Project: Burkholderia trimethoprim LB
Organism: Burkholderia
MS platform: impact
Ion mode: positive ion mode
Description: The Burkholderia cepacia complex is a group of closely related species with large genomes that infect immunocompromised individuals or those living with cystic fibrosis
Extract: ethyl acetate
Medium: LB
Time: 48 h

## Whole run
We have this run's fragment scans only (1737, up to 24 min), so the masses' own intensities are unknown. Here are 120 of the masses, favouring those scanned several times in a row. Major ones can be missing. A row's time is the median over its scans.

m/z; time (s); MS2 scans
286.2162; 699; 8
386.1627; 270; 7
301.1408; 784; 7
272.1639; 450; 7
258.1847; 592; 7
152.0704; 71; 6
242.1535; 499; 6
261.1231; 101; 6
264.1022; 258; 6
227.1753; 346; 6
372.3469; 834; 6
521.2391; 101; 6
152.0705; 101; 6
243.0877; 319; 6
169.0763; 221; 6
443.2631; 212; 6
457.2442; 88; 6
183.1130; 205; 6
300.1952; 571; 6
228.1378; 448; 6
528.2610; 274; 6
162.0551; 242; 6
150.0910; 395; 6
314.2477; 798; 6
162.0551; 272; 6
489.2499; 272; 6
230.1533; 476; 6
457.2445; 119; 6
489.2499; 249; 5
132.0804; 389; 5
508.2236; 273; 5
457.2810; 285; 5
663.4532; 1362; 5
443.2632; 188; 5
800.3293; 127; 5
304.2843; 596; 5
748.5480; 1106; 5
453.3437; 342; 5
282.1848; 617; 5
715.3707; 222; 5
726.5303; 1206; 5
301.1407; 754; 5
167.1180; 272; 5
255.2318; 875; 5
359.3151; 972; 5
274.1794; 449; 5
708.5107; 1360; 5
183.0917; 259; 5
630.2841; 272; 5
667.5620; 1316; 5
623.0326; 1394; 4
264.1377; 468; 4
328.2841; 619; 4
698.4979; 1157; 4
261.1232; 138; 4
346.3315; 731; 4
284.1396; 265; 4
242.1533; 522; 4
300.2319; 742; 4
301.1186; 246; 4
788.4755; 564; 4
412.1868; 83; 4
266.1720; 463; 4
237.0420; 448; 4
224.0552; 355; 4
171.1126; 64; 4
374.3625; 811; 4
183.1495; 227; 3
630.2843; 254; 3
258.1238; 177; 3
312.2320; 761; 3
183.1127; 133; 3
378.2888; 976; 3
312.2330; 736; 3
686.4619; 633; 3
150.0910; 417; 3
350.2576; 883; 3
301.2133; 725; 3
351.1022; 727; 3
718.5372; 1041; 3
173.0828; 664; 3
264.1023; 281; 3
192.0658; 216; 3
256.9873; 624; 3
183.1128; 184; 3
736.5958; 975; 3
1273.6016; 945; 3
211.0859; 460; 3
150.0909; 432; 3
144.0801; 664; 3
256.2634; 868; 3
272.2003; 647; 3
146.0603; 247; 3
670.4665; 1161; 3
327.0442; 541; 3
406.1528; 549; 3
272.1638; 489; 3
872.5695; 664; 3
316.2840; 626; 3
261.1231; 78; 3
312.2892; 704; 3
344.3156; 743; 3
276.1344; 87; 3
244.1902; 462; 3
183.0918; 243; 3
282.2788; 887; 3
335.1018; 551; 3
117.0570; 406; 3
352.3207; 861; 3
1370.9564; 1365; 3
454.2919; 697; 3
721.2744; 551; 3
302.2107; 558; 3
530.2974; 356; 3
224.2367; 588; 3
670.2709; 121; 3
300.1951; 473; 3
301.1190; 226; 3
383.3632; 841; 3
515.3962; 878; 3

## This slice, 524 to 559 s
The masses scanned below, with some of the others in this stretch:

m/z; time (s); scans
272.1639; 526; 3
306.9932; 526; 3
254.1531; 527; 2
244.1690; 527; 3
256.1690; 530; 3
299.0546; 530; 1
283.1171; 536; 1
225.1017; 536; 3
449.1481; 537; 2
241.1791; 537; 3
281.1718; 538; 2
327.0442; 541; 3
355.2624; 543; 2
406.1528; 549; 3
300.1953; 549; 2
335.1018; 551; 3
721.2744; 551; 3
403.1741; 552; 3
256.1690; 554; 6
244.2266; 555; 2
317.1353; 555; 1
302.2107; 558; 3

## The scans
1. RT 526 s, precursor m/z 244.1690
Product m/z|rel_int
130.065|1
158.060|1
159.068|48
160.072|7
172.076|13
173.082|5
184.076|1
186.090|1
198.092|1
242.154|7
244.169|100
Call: Best structure, with high confidence: HHQ, CCCCCCCc1cc(=O)c2ccccc2[nH]1 (C16H21NO, [M+H]+). Confidence 0.99. Class: Quinolines and derivatives.
Structure candidates for C16H21NO [M+H]+, most likely first: 0.99 HHQ, CCCCCCCc1cc(=O)c2ccccc2[nH]1; 0.01 other
Peak formulas, by exact mass: 244.169 = precursor; 172.076 = C11H10NO+ from *CCc1cc(=O)c2ccccc2[nH]1; 159.068 = C10H9NO+•

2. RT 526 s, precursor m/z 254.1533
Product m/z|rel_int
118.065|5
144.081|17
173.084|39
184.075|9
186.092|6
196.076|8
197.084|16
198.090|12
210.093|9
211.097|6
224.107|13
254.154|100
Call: Composition C17H20NO+; not identified further. Confidence 0.99. Class: Quinolines and derivatives.
Structure candidates for C17H19NO [M+H]+, most likely first: 0.12 CCC=CC=CCc1[nH]c2ccccc2c(=O)c1C (in silico); 0.04 CC12CCC(c3c1[nH]c1ccccc1c3=O)C2(C)C; 0.84 other
Peak formulas, by exact mass: 254.154 = precursor; 224.107 = C15H14NO+ (C2H6 lost); 198.090 = C13H12NO+ (C4H8 lost); 197.084 = C13H11NO+•; 196.076 = C13H10NO+ (C4H10 lost); 186.092 = C12H12NO+ (C5H8 lost); 184.075 = C12H10NO+ (C5H10 lost); 173.084 = C11H11NO+•; 144.081 = C10H10N+; 118.065 = C8H8N+

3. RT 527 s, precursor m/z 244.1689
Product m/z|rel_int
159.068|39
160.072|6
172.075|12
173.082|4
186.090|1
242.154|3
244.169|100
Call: Best structure, with high confidence: HHQ, CCCCCCCc1cc(=O)c2ccccc2[nH]1 (C16H21NO, [M+H]+). Confidence 1.00. Class: Quinolines and derivatives.
Structure candidates for C16H21NO [M+H]+, most likely first: 1.00 HHQ, CCCCCCCc1cc(=O)c2ccccc2[nH]1; 0.00 other
Peak formulas, by exact mass: 244.169 = precursor; 172.075 = C11H10NO+ from *CCc1cc(=O)c2ccccc2[nH]1; 159.068 = C10H9NO+•

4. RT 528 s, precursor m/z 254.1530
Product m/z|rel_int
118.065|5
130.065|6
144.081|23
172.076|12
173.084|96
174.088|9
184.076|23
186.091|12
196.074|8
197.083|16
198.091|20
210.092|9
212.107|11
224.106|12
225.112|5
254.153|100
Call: Composition C17H20NO+; not identified further. Confidence 0.99. Class: Quinolines and derivatives.
Structure candidates for C17H19NO [M+H]+, most likely first: 0.12 CCC=CC=CCc1[nH]c2ccccc2c(=O)c1C (in silico); 0.04 CC12CCC(c3c1[nH]c1ccccc1c3=O)C2(C)C; 0.84 other
Peak formulas, by exact mass: 254.153 = precursor; 224.106 = C15H14NO+ (C2H6 lost); 212.107 = C14H14NO+ (C3H6 lost); 210.092 = C14H12NO+ (C3H8 lost); 198.091 = C13H12NO+ (C4H8 lost); 197.083 = C13H11NO+•; 186.091 = C12H12NO+ (C5H8 lost); 184.076 = C12H10NO+ (C5H10 lost); 173.084 = C11H11NO+•; 172.076 = C11H10NO+ (C6H10 lost); 144.081 = C10H10N+; 130.065 = C9H8N+; 118.065 = C8H8N+

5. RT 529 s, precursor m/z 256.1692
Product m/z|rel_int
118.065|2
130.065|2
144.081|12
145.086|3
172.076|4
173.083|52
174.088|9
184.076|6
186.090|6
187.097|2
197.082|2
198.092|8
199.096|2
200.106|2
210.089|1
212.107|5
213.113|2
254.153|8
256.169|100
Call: Composition C17H22NO+; not identified further. Confidence 1.00. Class: Quinolines and derivatives.
Peak formulas, by exact mass: 256.169 = precursor; 212.107 = C14H14NO+ (C3H8 lost); 198.092 = C13H12NO+ (C4H10 lost); 186.090 = C12H12NO+ (C5H10 lost); 184.076 = C12H10NO+ (C5H12 lost); 173.083 = C11H11NO+•; 172.076 = C11H10NO+ (C6H12 lost); 144.081 = C10H10N+; 130.065 = C9H8N+

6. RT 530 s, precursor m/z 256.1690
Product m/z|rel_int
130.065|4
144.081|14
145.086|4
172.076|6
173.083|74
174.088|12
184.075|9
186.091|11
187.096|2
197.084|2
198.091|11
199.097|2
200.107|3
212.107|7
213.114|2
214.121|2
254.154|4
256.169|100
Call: Composition C17H22NO+; not identified further. Confidence 1.00. Class: Quinolines and derivatives.
Peak formulas, by exact mass: 256.169 = precursor; 212.107 = C14H14NO+ (C3H8 lost); 198.091 = C13H12NO+ (C4H10 lost); 186.091 = C12H12NO+ (C5H10 lost); 184.075 = C12H10NO+ (C5H12 lost); 173.083 = C11H11NO+•; 172.076 = C11H10NO+ (C6H12 lost); 144.081 = C10H10N+; 130.065 = C9H8N+

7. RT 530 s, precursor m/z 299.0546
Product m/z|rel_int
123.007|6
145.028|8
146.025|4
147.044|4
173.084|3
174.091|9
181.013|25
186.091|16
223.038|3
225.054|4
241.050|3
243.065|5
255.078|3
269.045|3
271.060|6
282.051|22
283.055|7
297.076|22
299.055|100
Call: Ion C16H11O6+, likely [M+H]+ of C16H10O6; structure open. Confidence 0.95.
Structure candidates for C16H10O6 [M+H]+, most likely first: 0.27 Irisone B, O=c1c(-c2ccccc2O)coc2cc3c(c(O)c12)OCO3; 0.10 Irilone, O=c1c(-c2ccc(O)cc2)coc2cc3c(c(O)c12)OCO3; 0.06 O=c1cc(-c2ccccc2O)oc2cc3c(c(O)c12)OCO3 (in silico); 0.57 other
Peak formulas, by exact mass: 299.055 = precursor; 282.051 = C16H10O5+•; 271.060 = C15H11O5+ (CO lost); 269.045 = C15H9O5+ (CH2O lost); 243.065 = C14H11O4+ (C2O2 lost); 241.050 = C14H9O4+ (C2H2O2 lost); 225.054 = C14H9O3+ (C2H2O3 lost); 181.013 = C8H5O5+; 147.044 = C9H7O2+; 145.028 = C9H5O2+

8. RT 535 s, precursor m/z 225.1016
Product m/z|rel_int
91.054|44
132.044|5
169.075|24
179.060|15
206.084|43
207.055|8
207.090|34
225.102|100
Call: Composition C14H13N2O+; not identified further. Confidence 1.00.
Peak formulas, by exact mass: 225.102 = precursor; 206.084 = C14H10N2+•; 179.060 = C12H7N2+ (C2H6O lost); 169.075 = C11H9N2+ (C3H4O lost); 132.044 = C8H6NO+ (C6H7N lost); 91.054 = C7H7+

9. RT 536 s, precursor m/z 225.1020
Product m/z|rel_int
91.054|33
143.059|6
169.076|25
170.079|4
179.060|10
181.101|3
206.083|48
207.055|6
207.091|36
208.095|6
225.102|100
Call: Composition C14H13N2O+; not identified further. Confidence 1.00.
Peak formulas, by exact mass: 225.102 = precursor; 207.091 = C14H11N2+ (H2O lost); 206.083 = C14H10N2+•; 179.060 = C12H7N2+ (C2H6O lost); 169.076 = C11H9N2+ (C3H4O lost); 143.059 = C9H7N2+ (C5H6O lost); 91.054 = C7H7+

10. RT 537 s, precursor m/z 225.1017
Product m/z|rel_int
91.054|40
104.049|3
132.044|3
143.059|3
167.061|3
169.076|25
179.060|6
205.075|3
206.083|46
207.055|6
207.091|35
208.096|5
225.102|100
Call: Composition C14H13N2O+; not identified further. Confidence 1.00.
Peak formulas, by exact mass: 225.102 = precursor; 207.091 = C14H11N2+ (H2O lost); 206.083 = C14H10N2+•; 179.060 = C12H7N2+ (C2H6O lost); 169.076 = C11H9N2+ (C3H4O lost); 167.061 = C11H7N2+ (C3H6O lost); 132.044 = C8H6NO+ (C6H7N lost); 104.049 = C7H6N+; 91.054 = C7H7+

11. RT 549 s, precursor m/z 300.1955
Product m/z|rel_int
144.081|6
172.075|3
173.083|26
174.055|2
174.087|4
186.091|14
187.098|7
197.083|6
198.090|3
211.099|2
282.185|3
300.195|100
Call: Ion C19H26NO2+, likely [M+H]+ of C19H25NO2; structure open. Confidence 1.00. Class: Quinolines and derivatives.
Peak formulas, by exact mass: 300.195 = precursor; 282.185 = C19H24NO+ (H2O lost); 197.083 = C13H11NO+•; 186.091 = C12H12NO+; 174.055 = C10H8NO2+; 173.083 = C11H11NO+•; 172.075 = C11H10NO+; 144.081 = C10H10N+

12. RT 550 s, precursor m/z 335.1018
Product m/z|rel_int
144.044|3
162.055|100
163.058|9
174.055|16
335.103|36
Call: Ion C19H15N2O4+, likely [M+H]+ of C19H14N2O4; structure open. Confidence 0.98.
Structure candidates for C19H14N2O4 [M+H]+, most likely first: 0.37 O=c1[nH]c2ccccc2c(O)c1Cc1c(O)c2ccccc2[nH]c1=O; 0.63 other
Peak formulas, by exact mass: 335.103 = precursor; 174.055 = C10H8NO2+; 162.055 = C9H8NO2+

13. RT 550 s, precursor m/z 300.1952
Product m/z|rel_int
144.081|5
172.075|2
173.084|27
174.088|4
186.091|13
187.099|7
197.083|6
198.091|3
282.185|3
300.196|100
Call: Ion C19H26NO2+, likely [M+H]+ of C19H25NO2; structure open. Confidence 1.00. Class: Quinolines and derivatives.
Peak formulas, by exact mass: 300.196 = precursor; 282.185 = C19H24NO+ (H2O lost); 198.091 = C13H12NO+; 197.083 = C13H11NO+•; 187.099 = C12H13NO+•; 186.091 = C12H12NO+; 173.084 = C11H11NO+•; 172.075 = C11H10NO+; 144.081 = C10H10N+

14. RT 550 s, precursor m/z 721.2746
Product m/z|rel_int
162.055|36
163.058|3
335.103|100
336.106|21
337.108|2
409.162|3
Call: Candidate ion formulas, none certain: C41H41N2O10+ 0.12.

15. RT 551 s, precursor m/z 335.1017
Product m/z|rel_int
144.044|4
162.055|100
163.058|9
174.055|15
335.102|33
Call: Ion C19H15N2O4+, likely [M+H]+ of C19H14N2O4; structure open. Confidence 0.98.
Structure candidates for C19H14N2O4 [M+H]+, most likely first: 0.37 O=c1[nH]c2ccccc2c(O)c1Cc1c(O)c2ccccc2[nH]c1=O; 0.63 other
Peak formulas, by exact mass: 335.102 = precursor; 174.055 = C10H8NO2+; 162.055 = C9H8NO2+

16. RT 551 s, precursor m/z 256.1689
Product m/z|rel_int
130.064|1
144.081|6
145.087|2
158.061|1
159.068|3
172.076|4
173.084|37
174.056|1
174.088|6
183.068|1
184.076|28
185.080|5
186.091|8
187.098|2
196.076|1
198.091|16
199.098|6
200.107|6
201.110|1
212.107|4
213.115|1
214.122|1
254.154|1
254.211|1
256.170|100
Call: Putatively 2-(2-Heptenyl)-3-methyl-4-quinolinol (C17H21NO, [M+H]+): CCCCC=CCc1[nH]c2ccccc2c(=O)c1C. Compound class: Quinolines and derivatives.
Peak formulas, by exact mass: 256.170 = precursor; 214.122 = C14H16NO+ (C3H6 lost); 212.107 = C14H14NO+ (C3H8 lost); 200.107 = C13H14NO+ from *C=CCc1[nH]c2ccccc2c(=O)c1C; 199.098 = C13H13NO+•; 198.091 = C13H12NO+ from *C=CCc1[nH]c2ccccc2c(=O)c1C; 186.091 = C12H12NO+ (C5H10 lost); 184.076 = C12H10NO+ (C5H12 lost); 173.084 = C11H11NO+•; 172.076 = C11H10NO+ from *Cc1[nH]c2ccccc2c(=O)c1C; 158.061 = C10H8NO+ from *c1[nH]c2ccccc2c(=O)c1C; 144.081 = C10H10N+; 130.064 = C9H8N+

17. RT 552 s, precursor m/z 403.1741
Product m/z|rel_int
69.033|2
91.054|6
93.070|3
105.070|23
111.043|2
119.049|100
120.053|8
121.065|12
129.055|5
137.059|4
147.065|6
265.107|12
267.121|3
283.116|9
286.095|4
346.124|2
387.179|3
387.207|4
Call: Ion C22H27O7+, likely [M+H]+ of C22H26O7; structure open. Confidence 0.96. Class: Benzene and substituted derivatives.
Structure candidates for C22H26O7 [M+H]+, most likely first: 0.06 Cc1ccc(C2OC3COC(c4ccc(CO)cc4)OC3C(C(O)CO)O2)cc1 (in silico); 0.04 Cc1ccc(C2OCC3OC(c4ccc(CO)cc4)OC(C(O)CO)C3O2)cc1 (in silico); 0.04 Cc1ccc(C(=O)OCC(O)C(O)C(O)C2COC(c3ccc(C)cc3)O2)cc1 (in silico); 0.86 other
Peak formulas, by exact mass: 283.116 = C14H19O6+; 265.107 = C14H17O5+; 147.065 = C6H11O4+; 137.059 = C8H9O2+; 129.055 = C6H9O3+; 121.065 = C8H9O+; 119.049 = C8H7O+; 105.070 = C8H9+; 91.054 = C7H7+

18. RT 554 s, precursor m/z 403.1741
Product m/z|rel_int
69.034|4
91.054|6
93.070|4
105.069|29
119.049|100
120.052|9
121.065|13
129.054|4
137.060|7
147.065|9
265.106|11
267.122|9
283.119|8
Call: Ion C22H27O7+, likely [M+H]+ of C22H26O7; structure open. Confidence 0.96. Class: Benzene and substituted derivatives.
Structure candidates for C22H26O7 [M+H]+, most likely first: 0.06 Cc1ccc(C2OC3COC(c4ccc(CO)cc4)OC3C(C(O)CO)O2)cc1 (in silico); 0.04 Cc1ccc(C2OCC3OC(c4ccc(CO)cc4)OC(C(O)CO)C3O2)cc1 (in silico); 0.04 Cc1ccc(C(=O)OCC(O)C(O)C(O)C2COC(c3ccc(C)cc3)O2)cc1 (in silico); 0.86 other
Peak formulas, by exact mass: 283.119 = C14H19O6+; 267.122 = C14H19O5+; 265.106 = C14H17O5+; 147.065 = C6H11O4+; 137.060 = C8H9O2+; 121.065 = C8H9O+; 119.049 = C8H7O+; 105.069 = C8H9+; 93.070 = C7H9+; 91.054 = C7H7+

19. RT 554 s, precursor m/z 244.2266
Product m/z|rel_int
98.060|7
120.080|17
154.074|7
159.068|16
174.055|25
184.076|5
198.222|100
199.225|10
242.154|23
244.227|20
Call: Ion C14H30NO2+, likely [M+H]+ of C14H29NO2; structure open. Confidence 0.98. Class: Carboxylic acids and derivatives.
Structure candidates for C14H29NO2 [M+H]+, most likely first: 0.41 2-Amino-tetradecanoic acid, CCCCCCCCCCCCC(N)C(=O)O; 0.04 CC(C)CCCCCCCCCC(N)C(=O)O (in silico); 0.55 other
Peak formulas, by exact mass: 244.227 = precursor; 198.222 = C13H28N+ (CH2O2 lost); 98.060 = C5H8NO+

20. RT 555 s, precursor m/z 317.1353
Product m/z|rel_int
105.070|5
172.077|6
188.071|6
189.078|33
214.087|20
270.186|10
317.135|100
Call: Fragments with one fitting formula: 105.070 C8H9+.

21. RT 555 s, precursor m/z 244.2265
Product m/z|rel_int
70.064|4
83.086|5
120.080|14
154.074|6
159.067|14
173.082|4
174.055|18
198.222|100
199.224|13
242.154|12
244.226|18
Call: Ion C14H30NO2+, likely [M+H]+ of C14H29NO2; structure open. Confidence 0.98. Class: Carboxylic acids and derivatives.
Structure candidates for C14H29NO2 [M+H]+, most likely first: 0.41 2-Amino-tetradecanoic acid, CCCCCCCCCCCCC(N)C(=O)O; 0.04 CC(C)CCCCCCCCCC(N)C(=O)O (in silico); 0.55 other
Peak formulas, by exact mass: 244.226 = precursor; 198.222 = C13H28N+ (CH2O2 lost); 83.086 = C6H11+; 70.064 = C4H8N+

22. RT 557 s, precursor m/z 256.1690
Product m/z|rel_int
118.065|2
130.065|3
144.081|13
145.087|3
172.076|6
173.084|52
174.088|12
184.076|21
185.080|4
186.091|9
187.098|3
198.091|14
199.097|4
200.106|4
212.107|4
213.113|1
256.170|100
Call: Candidate ion formulas, none certain: C17H22NO+ 0.79. If right, neutral C17H21NO, [M+H]+. Under C17H22NO+: assigned product ions: 212.107 C14H14NO+, 200.106 C13H14NO+, 198.091 C13H12NO+, 186.091 C12H12NO+, 184.076 C12H10NO+, 172.076 C11H10NO+, 144.081 C10H10N+, 130.065 C9H8N+.

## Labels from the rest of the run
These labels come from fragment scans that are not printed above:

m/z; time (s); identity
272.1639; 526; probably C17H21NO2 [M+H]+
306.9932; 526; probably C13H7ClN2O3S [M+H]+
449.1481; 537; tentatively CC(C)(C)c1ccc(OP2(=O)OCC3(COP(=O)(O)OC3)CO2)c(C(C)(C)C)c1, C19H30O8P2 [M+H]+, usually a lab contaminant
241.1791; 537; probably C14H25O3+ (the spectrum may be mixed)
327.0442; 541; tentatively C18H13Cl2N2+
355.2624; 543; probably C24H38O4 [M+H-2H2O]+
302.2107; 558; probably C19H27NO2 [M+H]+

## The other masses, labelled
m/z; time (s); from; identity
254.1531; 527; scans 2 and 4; C17H20NO+
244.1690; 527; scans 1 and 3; HHQ, C16H21NO [M+H]+
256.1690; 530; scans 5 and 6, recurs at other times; C17H22NO+ (perhaps background, or a peak's tail)
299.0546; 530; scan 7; probably C16H10O6 [M+H]+
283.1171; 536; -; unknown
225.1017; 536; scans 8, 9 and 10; C14H13N2O+
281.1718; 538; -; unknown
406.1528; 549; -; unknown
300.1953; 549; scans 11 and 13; probably C19H25NO2 [M+H]+
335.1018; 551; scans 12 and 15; probably C19H14N2O4 [M+H]+
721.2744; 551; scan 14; unknown
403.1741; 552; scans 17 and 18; probably C22H26O7 [M+H]+
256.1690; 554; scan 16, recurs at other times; putatively 2-(2-Heptenyl)-3-methyl-4-quinolinol, C17H21NO [M+H]+ (perhaps background, or a peak's tail)
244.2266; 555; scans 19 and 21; probably C14H29NO2 [M+H]+
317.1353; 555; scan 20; unknown